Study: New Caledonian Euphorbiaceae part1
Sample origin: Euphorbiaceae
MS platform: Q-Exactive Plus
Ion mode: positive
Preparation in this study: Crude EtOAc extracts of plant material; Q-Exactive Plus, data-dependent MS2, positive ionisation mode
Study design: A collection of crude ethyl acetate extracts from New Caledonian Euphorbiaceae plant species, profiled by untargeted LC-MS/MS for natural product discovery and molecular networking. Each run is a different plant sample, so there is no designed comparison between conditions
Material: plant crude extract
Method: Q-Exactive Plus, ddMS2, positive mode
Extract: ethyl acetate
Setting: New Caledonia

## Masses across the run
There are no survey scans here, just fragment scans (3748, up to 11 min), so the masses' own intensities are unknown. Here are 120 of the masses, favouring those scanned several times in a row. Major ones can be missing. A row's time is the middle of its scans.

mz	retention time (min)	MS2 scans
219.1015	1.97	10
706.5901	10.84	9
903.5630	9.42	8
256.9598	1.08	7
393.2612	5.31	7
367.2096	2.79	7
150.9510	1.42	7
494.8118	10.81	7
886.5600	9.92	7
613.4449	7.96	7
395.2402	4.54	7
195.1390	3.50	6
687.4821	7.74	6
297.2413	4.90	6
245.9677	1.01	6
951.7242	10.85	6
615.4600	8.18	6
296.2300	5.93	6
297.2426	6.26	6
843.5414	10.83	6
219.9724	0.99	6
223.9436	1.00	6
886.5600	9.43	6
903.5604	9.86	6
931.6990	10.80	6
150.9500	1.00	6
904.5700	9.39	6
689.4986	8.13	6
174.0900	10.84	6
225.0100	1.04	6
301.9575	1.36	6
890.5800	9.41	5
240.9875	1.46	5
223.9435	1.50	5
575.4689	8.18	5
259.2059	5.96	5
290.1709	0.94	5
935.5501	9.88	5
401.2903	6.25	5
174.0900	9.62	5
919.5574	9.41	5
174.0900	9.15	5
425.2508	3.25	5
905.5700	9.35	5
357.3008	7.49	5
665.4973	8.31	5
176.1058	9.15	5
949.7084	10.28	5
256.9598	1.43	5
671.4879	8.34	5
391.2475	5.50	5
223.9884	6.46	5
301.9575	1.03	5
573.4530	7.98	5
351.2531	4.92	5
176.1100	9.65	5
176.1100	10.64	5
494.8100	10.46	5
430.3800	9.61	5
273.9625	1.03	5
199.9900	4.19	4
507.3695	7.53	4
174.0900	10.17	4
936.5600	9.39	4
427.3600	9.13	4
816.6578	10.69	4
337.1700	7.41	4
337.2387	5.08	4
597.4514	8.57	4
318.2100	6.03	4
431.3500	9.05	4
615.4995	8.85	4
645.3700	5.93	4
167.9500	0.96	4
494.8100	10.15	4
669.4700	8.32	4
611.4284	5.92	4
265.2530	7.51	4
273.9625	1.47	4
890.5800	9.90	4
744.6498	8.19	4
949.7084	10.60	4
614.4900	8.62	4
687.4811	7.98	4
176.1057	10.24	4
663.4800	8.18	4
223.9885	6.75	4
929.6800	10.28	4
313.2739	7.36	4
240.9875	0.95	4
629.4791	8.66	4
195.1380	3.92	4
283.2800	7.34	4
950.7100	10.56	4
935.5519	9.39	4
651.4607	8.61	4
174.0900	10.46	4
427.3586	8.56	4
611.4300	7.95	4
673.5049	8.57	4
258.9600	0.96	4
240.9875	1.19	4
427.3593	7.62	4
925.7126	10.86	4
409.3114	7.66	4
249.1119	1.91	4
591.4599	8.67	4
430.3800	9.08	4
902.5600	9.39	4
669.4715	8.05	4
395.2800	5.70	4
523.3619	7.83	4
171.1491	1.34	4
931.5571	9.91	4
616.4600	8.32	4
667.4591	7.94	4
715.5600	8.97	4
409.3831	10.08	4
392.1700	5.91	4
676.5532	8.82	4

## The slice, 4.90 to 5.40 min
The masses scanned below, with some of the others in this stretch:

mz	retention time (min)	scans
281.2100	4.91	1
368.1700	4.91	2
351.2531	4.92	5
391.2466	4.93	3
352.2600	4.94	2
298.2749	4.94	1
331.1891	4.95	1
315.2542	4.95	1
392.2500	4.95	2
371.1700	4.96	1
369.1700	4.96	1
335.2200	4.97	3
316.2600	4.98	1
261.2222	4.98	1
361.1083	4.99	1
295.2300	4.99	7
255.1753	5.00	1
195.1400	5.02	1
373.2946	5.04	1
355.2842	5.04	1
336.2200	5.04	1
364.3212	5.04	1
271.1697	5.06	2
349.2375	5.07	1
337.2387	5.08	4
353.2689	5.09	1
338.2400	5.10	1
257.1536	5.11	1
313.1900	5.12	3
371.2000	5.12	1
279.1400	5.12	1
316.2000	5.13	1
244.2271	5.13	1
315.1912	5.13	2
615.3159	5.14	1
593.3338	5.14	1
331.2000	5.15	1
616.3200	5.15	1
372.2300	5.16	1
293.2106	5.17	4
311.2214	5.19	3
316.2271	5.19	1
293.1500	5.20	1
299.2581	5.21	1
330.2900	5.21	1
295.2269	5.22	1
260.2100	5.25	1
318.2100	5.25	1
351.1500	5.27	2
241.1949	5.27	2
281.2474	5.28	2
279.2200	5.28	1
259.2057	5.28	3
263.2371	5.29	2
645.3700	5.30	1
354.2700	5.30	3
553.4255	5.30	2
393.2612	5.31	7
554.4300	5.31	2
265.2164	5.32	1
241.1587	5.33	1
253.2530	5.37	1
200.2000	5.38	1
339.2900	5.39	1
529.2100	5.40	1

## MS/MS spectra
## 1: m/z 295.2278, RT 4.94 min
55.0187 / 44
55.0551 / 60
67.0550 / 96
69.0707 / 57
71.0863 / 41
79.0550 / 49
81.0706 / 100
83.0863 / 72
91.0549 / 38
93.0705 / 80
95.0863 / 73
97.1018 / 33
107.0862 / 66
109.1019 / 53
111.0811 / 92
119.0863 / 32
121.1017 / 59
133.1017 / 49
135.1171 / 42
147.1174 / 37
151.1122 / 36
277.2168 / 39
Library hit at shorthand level: FA 18:3;O | C18H30O3 | [M+H]+. (fatty acid).
Peaks:
- 55.0551 C4H7+
- 67.0550 C5H7+
- 69.0707 C5H9+
- 71.0863 C5H11+
- 79.0550 C6H7+
- 81.0706 C6H9+
- 83.0863 C6H11+
- 91.0549 C7H7+
- 93.0705 C7H9+
- 95.0863 C7H11+
- 97.1018 C7H13+ (loss of C11H18O3)
- 107.0862 C8H11+ (loss of C10H20O3)
- 109.1019 C8H13+ (loss of C10H18O3)
- 119.0863 C9H11+ (loss of C9H20O3)
- 147.1174 C11H15+ (loss of C7H16O3)
- 151.1122 C10H15O+ (loss of C8H16O2)
- 277.2168 C18H29O2+ (loss of H2O)

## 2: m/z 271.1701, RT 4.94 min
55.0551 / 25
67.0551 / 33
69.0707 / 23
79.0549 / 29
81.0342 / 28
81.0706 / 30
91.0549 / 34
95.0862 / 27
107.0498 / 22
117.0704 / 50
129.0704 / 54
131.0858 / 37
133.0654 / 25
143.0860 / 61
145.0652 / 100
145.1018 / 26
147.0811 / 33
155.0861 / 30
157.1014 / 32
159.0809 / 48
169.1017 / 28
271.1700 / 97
Tentative: Trenbolone (C18H22O2, [M+H]+), CC12C=CC3=C4CCC(=O)C=C4CCC3C1CCC2O, or a close isomer. (Lipids and lipid-like molecules > Steroids and steroid derivatives).
Peaks:
- 55.0551 C4H7+
- 67.0551 C5H7+
- 79.0549 C6H7+ (loss of C12H16O2)
- 81.0706 C6H9+ (loss of C12H14O2)
- 91.0549 C7H7+ (loss of C11H16O2)
- 107.0498 C7H7O+ (loss of C11H16O)
- 117.0704 C9H9+ (loss of C9H14O2)
- 129.0704 C10H9+ (loss of C8H14O2)
- 131.0858 C10H11+ (loss of C8H12O2)
- 133.0654 C9H9O+ (loss of C9H14O)
- 143.0860 C11H11+ (loss of C7H12O2)
- 145.0652 C10H9O+ (loss of C8H14O)
- 145.1018 C11H13+ (loss of C7H10O2)
- 147.0811 C10H11O+ (loss of C8H12O)
- 155.0861 C12H11+ (loss of C6H12O2)
- 157.1014 C12H13+ (loss of C6H10O2)
- 159.0809 C11H11O+ (loss of C7H12O)
- 169.1017 C13H13+ (loss of C5H10O2)
- 271.1700 C18H23O2+ precursor

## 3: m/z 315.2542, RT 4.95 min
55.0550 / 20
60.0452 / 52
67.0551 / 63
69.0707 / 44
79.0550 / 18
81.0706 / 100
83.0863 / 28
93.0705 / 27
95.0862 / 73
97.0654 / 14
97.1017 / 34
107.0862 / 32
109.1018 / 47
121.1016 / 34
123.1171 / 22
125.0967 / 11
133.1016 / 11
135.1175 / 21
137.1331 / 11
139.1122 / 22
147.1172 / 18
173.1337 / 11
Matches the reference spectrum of FA 18:1;O2: C18H34O4, ion [M+H]+. (fatty acid).
Peaks:
- 55.0550 C4H7+
- 67.0551 C5H7+
- 69.0707 C5H9+
- 79.0550 C6H7+
- 81.0706 C6H9+
- 83.0863 C6H11+
- 93.0705 C7H9+
- 95.0862 C7H11+
- 97.0654 C6H9O+
- 97.1017 C7H13+
- 107.0862 C8H11+
- 109.1018 C8H13+
- 123.1171 C9H15+ (loss of C9H20O4)
- 125.0967 C8H13O+ (loss of C10H22O3)
- 137.1331 C10H17+ (loss of C8H18O4)
- 139.1122 C9H15O+ (loss of C9H20O3)
- 147.1172 C11H15+
- 173.1337 C13H17+

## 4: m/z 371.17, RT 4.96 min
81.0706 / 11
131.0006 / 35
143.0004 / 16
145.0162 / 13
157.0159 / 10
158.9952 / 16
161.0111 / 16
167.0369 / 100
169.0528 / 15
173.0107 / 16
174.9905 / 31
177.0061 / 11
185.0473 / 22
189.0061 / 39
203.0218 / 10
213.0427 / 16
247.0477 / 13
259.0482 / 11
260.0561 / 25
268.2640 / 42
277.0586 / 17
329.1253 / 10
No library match. No confident formula. Low-mass fragments fit 81.0706 C6H9+.

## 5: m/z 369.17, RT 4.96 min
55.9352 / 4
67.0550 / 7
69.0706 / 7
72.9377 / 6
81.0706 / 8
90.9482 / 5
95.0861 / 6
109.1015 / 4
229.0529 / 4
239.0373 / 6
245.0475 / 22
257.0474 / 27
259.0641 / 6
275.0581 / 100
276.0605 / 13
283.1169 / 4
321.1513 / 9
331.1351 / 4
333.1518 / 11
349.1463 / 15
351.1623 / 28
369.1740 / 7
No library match. No confident formula. Low-mass fragments fit 95.0861 C7H11+, 81.0706 C6H9+, 69.0706 C5H9+, 67.0550 C5H7+.

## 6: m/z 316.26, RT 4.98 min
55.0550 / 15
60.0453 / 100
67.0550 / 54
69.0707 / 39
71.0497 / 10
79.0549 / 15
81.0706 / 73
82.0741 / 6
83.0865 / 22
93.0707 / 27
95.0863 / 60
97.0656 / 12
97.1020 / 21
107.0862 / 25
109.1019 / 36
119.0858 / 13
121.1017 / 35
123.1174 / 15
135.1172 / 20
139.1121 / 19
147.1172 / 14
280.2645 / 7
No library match. No confident formula. Low-mass fragments fit 139.1121 C9H15O+, 123.1174 C9H15+, 109.1019 C8H13+, 107.0862 C8H11+, 97.1020 C7H13+, 97.0656 C6H9O+, 95.0863 C7H11+, 93.0707 C7H9+, 83.0865 C6H11+, 81.0706 C6H9+, 79.0549 C6H7+, 71.0497 C4H7O+, 69.0707 C5H9+, 67.0550 C5H7+, 60.0453 C2H6NO+, 55.0550 C4H7+.

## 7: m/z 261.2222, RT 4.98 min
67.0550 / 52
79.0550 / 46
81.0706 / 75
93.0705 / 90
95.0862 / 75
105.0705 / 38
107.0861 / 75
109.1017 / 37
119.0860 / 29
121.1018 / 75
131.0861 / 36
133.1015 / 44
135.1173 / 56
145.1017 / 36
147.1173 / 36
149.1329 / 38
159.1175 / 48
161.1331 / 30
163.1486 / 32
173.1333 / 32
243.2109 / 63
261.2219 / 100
Lipid FA 18:3 (C18H30O2, [M+H-H2O]+), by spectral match. (fatty acid).
Peaks:
- 67.0550 C5H7+ (loss of C13H22O)
- 79.0550 C6H7+ (loss of C12H22O)
- 81.0706 C6H9+ (loss of C12H20O)
- 93.0705 C7H9+ (loss of C11H20O)
- 95.0862 C7H11+ (loss of C11H18O)
- 105.0705 C8H9+ (loss of C10H20O)
- 107.0861 C8H11+ (loss of C10H18O)
- 109.1017 C8H13+ (loss of C10H16O)
- 119.0860 C9H11+ (loss of C9H18O)
- 131.0861 C10H11+ (loss of C8H18O)
- 145.1017 C11H13+ (loss of C7H16O)
- 147.1173 C11H15+ (loss of C7H14O)
- 149.1329 C11H17+ (loss of C7H12O)
- 159.1175 C12H15+ (loss of C6H14O)
- 161.1331 C12H17+ (loss of C6H12O)
- 163.1486 C12H19+ (loss of C6H10O)
- 173.1333 C13H17+ (loss of C5H12O)
- 243.2109 C18H27+ (loss of H2O)
- 261.2219 C18H29O+ precursor

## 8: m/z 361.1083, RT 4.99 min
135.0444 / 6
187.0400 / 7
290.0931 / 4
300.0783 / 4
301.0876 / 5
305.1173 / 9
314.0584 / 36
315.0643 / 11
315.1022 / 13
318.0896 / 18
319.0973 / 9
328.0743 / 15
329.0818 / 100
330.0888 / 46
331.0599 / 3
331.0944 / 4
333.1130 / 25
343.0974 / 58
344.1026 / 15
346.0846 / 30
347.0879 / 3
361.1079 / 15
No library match. No confident formula.

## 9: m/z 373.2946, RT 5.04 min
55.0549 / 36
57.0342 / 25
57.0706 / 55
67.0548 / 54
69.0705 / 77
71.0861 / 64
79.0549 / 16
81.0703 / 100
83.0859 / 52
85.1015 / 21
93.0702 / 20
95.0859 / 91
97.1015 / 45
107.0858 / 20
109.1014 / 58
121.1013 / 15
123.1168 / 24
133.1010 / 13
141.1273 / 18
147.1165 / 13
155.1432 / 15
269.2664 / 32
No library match. No confident formula. Low-mass fragments fit 147.1165 C11H15+, 123.1168 C9H15+, 109.1014 C8H13+, 107.0858 C8H11+, 97.1015 C7H13+, 95.0859 C7H11+, 93.0702 C7H9+, 85.1015 C6H13+, 83.0859 C6H11+, 81.0703 C6H9+, 79.0549 C6H7+, 71.0861 C5H11+, 69.0705 C5H9+, 67.0548 C5H7+, 57.0706 C4H9+, 57.0342 C3H5O+, 55.0549 C4H7+.

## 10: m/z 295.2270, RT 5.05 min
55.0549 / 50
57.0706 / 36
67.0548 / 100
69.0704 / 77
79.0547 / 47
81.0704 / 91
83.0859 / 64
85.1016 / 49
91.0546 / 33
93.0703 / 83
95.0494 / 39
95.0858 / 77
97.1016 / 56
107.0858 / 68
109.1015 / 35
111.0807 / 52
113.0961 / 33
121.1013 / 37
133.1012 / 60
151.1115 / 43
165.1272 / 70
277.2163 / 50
Lipid FA 18:3;O (C18H30O3, [M+H]+), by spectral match. Compound class: fatty acid.
Peaks:
- 55.0549 C4H7+
- 57.0706 C4H9+
- 67.0548 C5H7+
- 69.0704 C5H9+
- 79.0547 C6H7+
- 81.0704 C6H9+
- 83.0859 C6H11+
- 85.1016 C6H13+
- 91.0546 C7H7+
- 93.0703 C7H9+
- 95.0494 C6H7O+
- 95.0858 C7H11+
- 97.1016 C7H13+ (loss of C11H18O3)
- 107.0858 C8H11+ (loss of C10H20O3)
- 109.1015 C8H13+ (loss of C10H18O3)
- 113.0961 C7H13O+ (loss of C11H18O2)
- 151.1115 C10H15O+ (loss of C8H16O2)
- 165.1272 C11H17O+ (loss of C7H14O2)
- 277.2163 C18H29O2+ (loss of H2O)

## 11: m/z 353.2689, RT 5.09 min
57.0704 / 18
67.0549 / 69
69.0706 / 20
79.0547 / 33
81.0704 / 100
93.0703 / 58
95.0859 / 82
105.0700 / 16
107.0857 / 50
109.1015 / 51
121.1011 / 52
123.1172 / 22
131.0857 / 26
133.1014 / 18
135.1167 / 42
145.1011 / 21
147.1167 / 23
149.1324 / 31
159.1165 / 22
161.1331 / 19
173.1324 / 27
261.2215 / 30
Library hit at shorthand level: MG 18:3 | C21H36O4 | [M+H]+. Belongs to monoacylglycerol.
Peaks:
- 57.0704 C4H9+
- 67.0549 C5H7+
- 69.0706 C5H9+
- 79.0547 C6H7+
- 81.0704 C6H9+
- 93.0703 C7H9+
- 95.0859 C7H11+
- 105.0700 C8H9+
- 107.0857 C8H11+
- 109.1015 C8H13+
- 123.1172 C9H15+
- 131.0857 C10H11+
- 145.1011 C11H13+
- 147.1167 C11H15+
- 149.1324 C11H17+
- 159.1165 C12H15+
- 161.1331 C12H17+ (loss of C9H20O4)
- 173.1324 C13H17+
- 261.2215 C18H29O+ (loss of C3H8O3)

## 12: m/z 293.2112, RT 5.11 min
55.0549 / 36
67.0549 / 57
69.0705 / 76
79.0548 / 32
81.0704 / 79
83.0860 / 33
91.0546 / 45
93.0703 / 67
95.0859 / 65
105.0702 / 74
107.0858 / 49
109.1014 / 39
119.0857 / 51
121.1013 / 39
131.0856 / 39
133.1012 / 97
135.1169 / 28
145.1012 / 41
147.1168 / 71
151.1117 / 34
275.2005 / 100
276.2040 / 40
[M+H-2H2O]+ of FA 18:2;O3, C18H32O5; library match, given at the level the spectrum supports. The places of the oxygens and of any double bond are not determined. Belongs to fatty acid.
Peaks:
- 55.0549 C4H7+
- 67.0549 C5H7+
- 69.0705 C5H9+
- 79.0548 C6H7+
- 81.0704 C6H9+
- 83.0860 C6H11+
- 91.0546 C7H7+
- 93.0703 C7H9+
- 95.0859 C7H11+ (loss of C11H18O3)
- 105.0702 C8H9+ (loss of C10H20O3)
- 107.0858 C8H11+ (loss of C10H18O3)
- 109.1014 C8H13+ (loss of C10H16O3)
- 119.0857 C9H11+ (loss of C9H18O3)
- 131.0856 C10H11+ (loss of C8H18O3)
- 145.1012 C11H13+ (loss of C7H16O3)
- 147.1168 C11H15+ (loss of C7H14O3)
- 151.1117 C10H15O+ (loss of C8H14O2)
- 275.2005 C18H27O2+ (loss of H2O)

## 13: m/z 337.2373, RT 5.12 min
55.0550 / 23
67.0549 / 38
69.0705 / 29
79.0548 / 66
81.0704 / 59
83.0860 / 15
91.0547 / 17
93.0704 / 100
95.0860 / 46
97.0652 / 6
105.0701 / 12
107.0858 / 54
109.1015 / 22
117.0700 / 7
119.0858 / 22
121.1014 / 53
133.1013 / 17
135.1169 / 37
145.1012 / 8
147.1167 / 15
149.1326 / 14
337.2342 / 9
Putatively Prostaglandin H1 (C20H34O5, [M+H-H2O]+): CCCCCC(O)C=CC1C2CC(OO2)C1CCCCCCC(=O)O. Belongs to Lipids and lipid-like molecules / Fatty Acyls.
Peaks:
- 55.0550 C4H7+
- 67.0549 C5H7+
- 69.0705 C5H9+
- 79.0548 C6H7+
- 81.0704 C6H9+
- 83.0860 C6H11+
- 91.0547 C7H7+
- 93.0704 C7H9+
- 95.0860 C7H11+
- 97.0652 C6H9O+
- 105.0701 C8H9+
- 107.0858 C8H11+
- 109.1015 C8H13+
- 117.0700 C9H9+
- 119.0858 C9H11+
- 145.1012 C11H13+ (loss of C9H20O4)
- 147.1167 C11H15+ (loss of C9H18O4)
- 149.1326 C11H17+ (loss of C9H16O4)
- 337.2342 C20H33O4+ precursor

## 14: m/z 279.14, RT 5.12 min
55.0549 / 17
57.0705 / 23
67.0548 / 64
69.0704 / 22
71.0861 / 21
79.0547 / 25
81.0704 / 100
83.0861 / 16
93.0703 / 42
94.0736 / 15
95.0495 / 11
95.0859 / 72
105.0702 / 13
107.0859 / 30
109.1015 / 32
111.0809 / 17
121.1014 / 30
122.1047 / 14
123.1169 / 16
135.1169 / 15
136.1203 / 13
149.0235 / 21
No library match. No confident formula. Low-mass fragments fit 123.1169 C9H15+, 111.0809 C7H11O+, 109.1015 C8H13+, 107.0859 C8H11+, 105.0702 C8H9+, 95.0859 C7H11+, 95.0495 C6H7O+, 93.0703 C7H9+, 83.0861 C6H11+, 81.0704 C6H9+, 79.0547 C6H7+, 71.0861 C5H11+, 69.0704 C5H9+, 67.0548 C5H7+, 57.0705 C4H9+, 55.0549 C4H7+.

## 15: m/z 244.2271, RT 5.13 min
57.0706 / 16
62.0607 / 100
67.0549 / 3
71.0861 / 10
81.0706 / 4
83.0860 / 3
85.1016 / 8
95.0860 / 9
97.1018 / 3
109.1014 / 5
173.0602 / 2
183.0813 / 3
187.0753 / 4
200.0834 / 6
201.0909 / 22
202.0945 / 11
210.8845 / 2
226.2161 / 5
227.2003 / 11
Fragments are those of a N-acylethanolamine. Mass fits NAE 12:0, C14H29NO2, as [M+H]+.
Peaks:
- 57.0706 C4H9+ (loss of C10H21NO2)
- 62.0607 C2H8NO+ (loss of C12H22O)
- 71.0861 C5H11+ (loss of C9H19NO2)
- 85.1016 C6H13+ (loss of C8H17NO2)
- 95.0860 C7H11+
- 109.1014 C8H13+
- 226.2161 C14H28NO+ (loss of H2O)
- 227.2003 C14H27O2+ (loss of NH3)

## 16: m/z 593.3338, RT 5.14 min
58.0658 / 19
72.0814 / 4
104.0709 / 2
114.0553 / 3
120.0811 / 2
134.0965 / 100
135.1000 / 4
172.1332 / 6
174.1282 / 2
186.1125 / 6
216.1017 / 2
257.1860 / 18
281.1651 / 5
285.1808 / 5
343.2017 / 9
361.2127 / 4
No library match. No confident formula. Low-mass fragments fit 134.0965 C9H12N+, 58.0658 C3H8N+.

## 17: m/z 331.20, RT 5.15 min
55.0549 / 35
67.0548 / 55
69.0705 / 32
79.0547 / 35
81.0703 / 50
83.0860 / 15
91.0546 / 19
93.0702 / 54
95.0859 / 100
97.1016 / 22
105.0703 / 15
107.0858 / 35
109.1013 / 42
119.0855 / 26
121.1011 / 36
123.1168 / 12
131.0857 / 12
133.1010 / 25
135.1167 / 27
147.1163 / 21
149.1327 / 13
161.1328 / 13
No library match. No confident formula. Low-mass fragments fit 161.1328 C12H17+, 149.1327 C11H17+, 131.0857 C10H11+, 123.1168 C9H15+, 119.0855 C9H11+, 109.1013 C8H13+, 107.0858 C8H11+, 105.0703 C8H9+, 97.1016 C7H13+, 95.0859 C7H11+, 93.0702 C7H9+, 91.0546 C7H7+, 83.0860 C6H11+, 81.0703 C6H9+, 79.0547 C6H7+, 69.0705 C5H9+, 67.0548 C5H7+, 55.0549 C4H7+.

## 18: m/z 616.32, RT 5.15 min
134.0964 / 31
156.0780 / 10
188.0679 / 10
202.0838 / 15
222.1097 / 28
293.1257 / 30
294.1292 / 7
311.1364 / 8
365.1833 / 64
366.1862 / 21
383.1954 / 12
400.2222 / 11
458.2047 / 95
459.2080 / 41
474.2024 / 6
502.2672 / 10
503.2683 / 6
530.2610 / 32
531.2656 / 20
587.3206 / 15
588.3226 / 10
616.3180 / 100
C33H44N4NaO6+; most likely C33H44N4O6 as [M+Na]+. No structure assigned. The selected precursor is its M+1 isotope peak.

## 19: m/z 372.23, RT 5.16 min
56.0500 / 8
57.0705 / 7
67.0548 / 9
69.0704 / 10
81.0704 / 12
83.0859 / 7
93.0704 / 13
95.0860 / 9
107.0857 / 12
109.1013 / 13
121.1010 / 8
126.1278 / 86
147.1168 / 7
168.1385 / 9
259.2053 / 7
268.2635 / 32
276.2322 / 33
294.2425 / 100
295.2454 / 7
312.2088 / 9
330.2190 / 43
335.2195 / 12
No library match. No confident formula. Low-mass fragments fit 147.1168 C11H15+, 126.1278 C8H16N+, 109.1013 C8H13+, 107.0857 C8H11+, 95.0860 C7H11+, 93.0704 C7H9+, 83.0859 C6H11+, 81.0704 C6H9+, 69.0704 C5H9+, 67.0548 C5H7+, 57.0705 C4H9+, 56.0500 C3H6N+.

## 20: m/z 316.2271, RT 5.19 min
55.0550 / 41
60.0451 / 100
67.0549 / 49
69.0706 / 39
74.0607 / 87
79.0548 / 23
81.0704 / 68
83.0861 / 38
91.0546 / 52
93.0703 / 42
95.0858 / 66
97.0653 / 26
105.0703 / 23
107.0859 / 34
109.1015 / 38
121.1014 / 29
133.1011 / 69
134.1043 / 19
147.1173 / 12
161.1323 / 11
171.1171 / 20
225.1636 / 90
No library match. No confident formula. Low-mass fragments fit 171.1171 C13H15+, 161.1323 C12H17+, 147.1173 C11H15+, 109.1015 C8H13+, 107.0859 C8H11+, 105.0703 C8H9+, 97.0653 C6H9O+, 95.0858 C7H11+, 93.0703 C7H9+, 91.0546 C7H7+, 83.0861 C6H11+, 81.0704 C6H9+, 79.0548 C6H7+, 74.0607 C3H8NO+, 69.0706 C5H9+, 67.0549 C5H7+, 60.0451 C2H6NO+, 55.0550 C4H7+.

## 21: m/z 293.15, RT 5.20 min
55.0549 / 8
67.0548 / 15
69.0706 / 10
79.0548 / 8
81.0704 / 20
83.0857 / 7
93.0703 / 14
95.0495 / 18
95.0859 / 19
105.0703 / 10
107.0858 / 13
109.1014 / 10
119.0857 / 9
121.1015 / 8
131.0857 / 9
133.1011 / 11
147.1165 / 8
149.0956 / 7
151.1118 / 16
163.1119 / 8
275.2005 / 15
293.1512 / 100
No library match. No confident formula. Low-mass fragments fit 147.1165 C11H15+, 131.0857 C10H11+, 119.0857 C9H11+, 109.1014 C8H13+, 107.0858 C8H11+, 105.0703 C8H9+, 95.0859 C7H11+, 95.0495 C6H7O+, 93.0703 C7H9+, 83.0857 C6H11+, 81.0704 C6H9+, 79.0548 C6H7+, 69.0706 C5H9+, 67.0548 C5H7+, 55.0549 C4H7+.

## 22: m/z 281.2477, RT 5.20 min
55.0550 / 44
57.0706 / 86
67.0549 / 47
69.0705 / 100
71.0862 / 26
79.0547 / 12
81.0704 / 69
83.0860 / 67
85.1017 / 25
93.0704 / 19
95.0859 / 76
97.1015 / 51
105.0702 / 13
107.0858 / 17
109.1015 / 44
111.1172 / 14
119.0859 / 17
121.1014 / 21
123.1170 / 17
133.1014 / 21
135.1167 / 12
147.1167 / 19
FA 18:2, C18H32O2, [M+H]+ (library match). Class: fatty acid.
Peaks:
- 55.0550 C4H7+
- 57.0706 C4H9+
- 67.0549 C5H7+
- 69.0705 C5H9+
- 71.0862 C5H11+
- 79.0547 C6H7+
- 81.0704 C6H9+
- 83.0860 C6H11+ (loss of C12H22O2)
- 93.0704 C7H9+ (loss of C11H24O2)
- 95.0859 C7H11+ (loss of C11H22O2)
- 97.1015 C7H13+ (loss of C11H20O2)
- 105.0702 C8H9+
- 107.0858 C8H11+ (loss of C10H22O2)
- 109.1015 C8H13+ (loss of C10H20O2)
- 111.1172 C8H15+ (loss of C10H18O2)
- 119.0859 C9H11+
- 123.1170 C9H15+ (loss of C9H18O2)
- 147.1167 C11H15+

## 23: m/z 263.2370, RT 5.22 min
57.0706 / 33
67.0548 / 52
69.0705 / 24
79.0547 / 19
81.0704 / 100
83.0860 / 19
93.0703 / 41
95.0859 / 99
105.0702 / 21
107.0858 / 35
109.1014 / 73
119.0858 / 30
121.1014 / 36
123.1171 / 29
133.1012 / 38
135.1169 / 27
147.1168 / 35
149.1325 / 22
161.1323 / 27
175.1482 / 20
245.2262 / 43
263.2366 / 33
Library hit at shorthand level: FA 18:2 | C18H32O2 | [M+H-H2O]+. Compound class: fatty acid.
Peaks:
- 57.0706 C4H9+
- 67.0548 C5H7+ (loss of C13H24O)
- 69.0705 C5H9+ (loss of C13H22O)
- 79.0547 C6H7+ (loss of C12H24O)
- 81.0704 C6H9+ (loss of C12H22O)
- 83.0860 C6H11+ (loss of C12H20O)
- 93.0703 C7H9+ (loss of C11H22O)
- 95.0859 C7H11+ (loss of C11H20O)
- 105.0702 C8H9+ (loss of C10H22O)
- 107.0858 C8H11+ (loss of C10H20O)
- 109.1014 C8H13+ (loss of C10H18O)
- 119.0858 C9H11+ (loss of C9H20O)
- 123.1171 C9H15+ (loss of C9H16O)
- 147.1168 C11H15+ (loss of C7H16O)
- 149.1325 C11H17+ (loss of C7H14O)
- 161.1323 C12H17+ (loss of C6H14O)
- 175.1482 C13H19+ (loss of C5H12O)
- 263.2366 C18H31O+ precursor

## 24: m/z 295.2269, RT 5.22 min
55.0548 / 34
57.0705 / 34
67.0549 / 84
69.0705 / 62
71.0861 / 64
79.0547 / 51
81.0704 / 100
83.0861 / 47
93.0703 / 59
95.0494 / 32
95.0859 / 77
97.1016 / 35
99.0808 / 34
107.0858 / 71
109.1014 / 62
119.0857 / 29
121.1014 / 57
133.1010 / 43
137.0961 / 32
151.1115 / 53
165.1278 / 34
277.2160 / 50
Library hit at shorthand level: FA 18:3;O | C18H30O3 | [M+H]+. Belongs to fatty acid.
Peaks:
- 55.0548 C4H7+
- 57.0705 C4H9+
- 67.0549 C5H7+
- 69.0705 C5H9+
- 71.0861 C5H11+
- 79.0547 C6H7+
- 81.0704 C6H9+
- 83.0861 C6H11+
- 93.0703 C7H9+
- 95.0494 C6H7O+
- 95.0859 C7H11+
- 97.1016 C7H13+ (loss of C11H18O3)
- 99.0808 C6H11O+ (loss of C12H20O2)
- 107.0858 C8H11+ (loss of C10H20O3)
- 109.1014 C8H13+ (loss of C10H18O3)
- 119.0857 C9H11+ (loss of C9H20O3)
- 137.0961 C9H13O+ (loss of C9H18O2)
- 151.1115 C10H15O+ (loss of C8H16O2)
- 165.1278 C11H17O+ (loss of C7H14O2)
- 277.2160 C18H29O2+ (loss of H2O)

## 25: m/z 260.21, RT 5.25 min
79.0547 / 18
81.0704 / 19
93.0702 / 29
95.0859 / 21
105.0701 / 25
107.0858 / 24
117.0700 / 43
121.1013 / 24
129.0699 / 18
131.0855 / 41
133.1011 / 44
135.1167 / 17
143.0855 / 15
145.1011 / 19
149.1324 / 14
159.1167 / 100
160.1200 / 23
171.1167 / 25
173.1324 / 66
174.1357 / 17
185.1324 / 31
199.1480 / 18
Tentative composition C18H27O+. The selected precursor is its M+1 isotope peak.

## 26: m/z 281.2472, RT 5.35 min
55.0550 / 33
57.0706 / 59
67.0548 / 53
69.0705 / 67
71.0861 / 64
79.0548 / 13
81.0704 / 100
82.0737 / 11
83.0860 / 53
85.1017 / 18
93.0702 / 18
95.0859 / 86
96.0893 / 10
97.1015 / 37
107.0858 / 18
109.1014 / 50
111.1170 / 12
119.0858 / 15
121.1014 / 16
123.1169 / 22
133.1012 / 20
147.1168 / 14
C18H32O2, seen as [M+H]+: FA 18:2. Compound class: fatty acid.
Peaks:
- 55.0550 C4H7+
- 57.0706 C4H9+
- 67.0548 C5H7+
- 69.0705 C5H9+
- 71.0861 C5H11+
- 79.0548 C6H7+
- 81.0704 C6H9+
- 83.0860 C6H11+ (loss of C12H22O2)
- 93.0702 C7H9+ (loss of C11H24O2)
- 95.0859 C7H11+ (loss of C11H22O2)
- 97.1015 C7H13+ (loss of C11H20O2)
- 107.0858 C8H11+ (loss of C10H22O2)
- 109.1014 C8H13+ (loss of C10H20O2)
- 111.1170 C8H15+ (loss of C10H18O2)
- 119.0858 C9H11+
- 123.1169 C9H15+ (loss of C9H18O2)
- 147.1168 C11H15+

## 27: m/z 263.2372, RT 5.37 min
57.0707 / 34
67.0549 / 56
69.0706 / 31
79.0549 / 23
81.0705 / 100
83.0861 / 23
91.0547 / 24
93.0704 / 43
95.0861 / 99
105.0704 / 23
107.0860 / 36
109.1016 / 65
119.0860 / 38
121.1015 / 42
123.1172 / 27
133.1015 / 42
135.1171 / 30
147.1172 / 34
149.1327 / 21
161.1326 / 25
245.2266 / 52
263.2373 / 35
[M+H-H2O]+ of FA 18:2, C18H32O2; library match, given at the level the spectrum supports. (fatty acid).
Peaks:
- 57.0707 C4H9+
- 67.0549 C5H7+ (loss of C13H24O)
- 69.0706 C5H9+ (loss of C13H22O)
- 79.0549 C6H7+ (loss of C12H24O)
- 81.0705 C6H9+ (loss of C12H22O)
- 83.0861 C6H11+ (loss of C12H20O)
- 91.0547 C7H7+ (loss of C11H24O)
- 93.0704 C7H9+ (loss of C11H22O)
- 95.0861 C7H11+ (loss of C11H20O)
- 105.0704 C8H9+ (loss of C10H22O)
- 107.0860 C8H11+ (loss of C10H20O)
- 109.1016 C8H13+ (loss of C10H18O)
- 119.0860 C9H11+ (loss of C9H20O)
- 123.1172 C9H15+ (loss of C9H16O)
- 147.1172 C11H15+ (loss of C7H16O)
- 149.1327 C11H17+ (loss of C7H14O)
- 161.1326 C12H17+ (loss of C6H14O)
- 263.2373 C18H31O+ precursor

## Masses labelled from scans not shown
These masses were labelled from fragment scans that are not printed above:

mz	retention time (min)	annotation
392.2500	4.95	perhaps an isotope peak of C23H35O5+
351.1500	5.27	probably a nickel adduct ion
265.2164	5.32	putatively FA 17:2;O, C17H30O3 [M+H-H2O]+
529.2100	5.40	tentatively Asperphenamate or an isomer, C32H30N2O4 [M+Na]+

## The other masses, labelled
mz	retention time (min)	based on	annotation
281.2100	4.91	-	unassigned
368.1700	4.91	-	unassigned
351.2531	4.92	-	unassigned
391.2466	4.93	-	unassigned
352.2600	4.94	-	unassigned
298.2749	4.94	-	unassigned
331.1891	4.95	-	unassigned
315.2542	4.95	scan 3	putatively FA 18:1;O2, C18H34O4 [M+H]+
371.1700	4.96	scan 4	unassigned
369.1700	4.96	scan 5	unassigned
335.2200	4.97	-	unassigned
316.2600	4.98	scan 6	unassigned
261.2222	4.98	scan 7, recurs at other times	putatively FA 18:3, C18H30O2 [M+H-H2O]+ (perhaps background, or a peak's tail)
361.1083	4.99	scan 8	unassigned
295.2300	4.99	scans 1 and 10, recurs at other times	putatively FA 18:3;O, C18H30O3 [M+H]+ (perhaps background, or a peak's tail)
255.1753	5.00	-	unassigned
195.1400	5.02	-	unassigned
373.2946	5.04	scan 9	unassigned
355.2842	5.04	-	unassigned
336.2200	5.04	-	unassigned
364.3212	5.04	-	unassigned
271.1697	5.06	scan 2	tentatively Trenbolone or an isomer, C18H22O2 [M+H]+
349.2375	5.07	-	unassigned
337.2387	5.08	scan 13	putatively Prostaglandin H1, C20H34O5 [M+H-H2O]+
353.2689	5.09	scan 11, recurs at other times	putatively MG 18:3, C21H36O4 [M+H]+ (perhaps background, or a peak's tail)
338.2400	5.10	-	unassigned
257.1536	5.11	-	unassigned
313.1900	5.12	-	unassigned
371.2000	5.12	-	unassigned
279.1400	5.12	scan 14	unassigned
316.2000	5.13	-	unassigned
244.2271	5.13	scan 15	NAE 12:0, C14H29NO2 [M+H]+
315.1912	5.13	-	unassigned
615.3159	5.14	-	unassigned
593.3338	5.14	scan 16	unassigned
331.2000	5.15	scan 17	unassigned
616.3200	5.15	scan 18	perhaps an isotope peak of C33H44N4NaO6+
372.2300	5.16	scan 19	unassigned
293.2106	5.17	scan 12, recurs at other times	putatively FA 18:2;O3, C18H32O5 [M+H-2H2O]+ (perhaps background, or a peak's tail)
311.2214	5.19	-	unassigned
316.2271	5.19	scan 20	unassigned
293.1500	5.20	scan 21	unassigned
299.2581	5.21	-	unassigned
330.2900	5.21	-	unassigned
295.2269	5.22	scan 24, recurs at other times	putatively FA 18:3;O, C18H30O3 [M+H]+ (perhaps background, or a peak's tail)
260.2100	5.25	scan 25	perhaps an isotope peak of C18H27O+
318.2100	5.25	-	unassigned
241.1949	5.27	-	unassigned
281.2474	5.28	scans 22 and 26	putatively FA 18:2, C18H32O2 [M+H]+
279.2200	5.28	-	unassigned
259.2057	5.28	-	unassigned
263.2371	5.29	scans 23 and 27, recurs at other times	putatively FA 18:2, C18H32O2 [M+H-H2O]+ (perhaps background, or a peak's tail)
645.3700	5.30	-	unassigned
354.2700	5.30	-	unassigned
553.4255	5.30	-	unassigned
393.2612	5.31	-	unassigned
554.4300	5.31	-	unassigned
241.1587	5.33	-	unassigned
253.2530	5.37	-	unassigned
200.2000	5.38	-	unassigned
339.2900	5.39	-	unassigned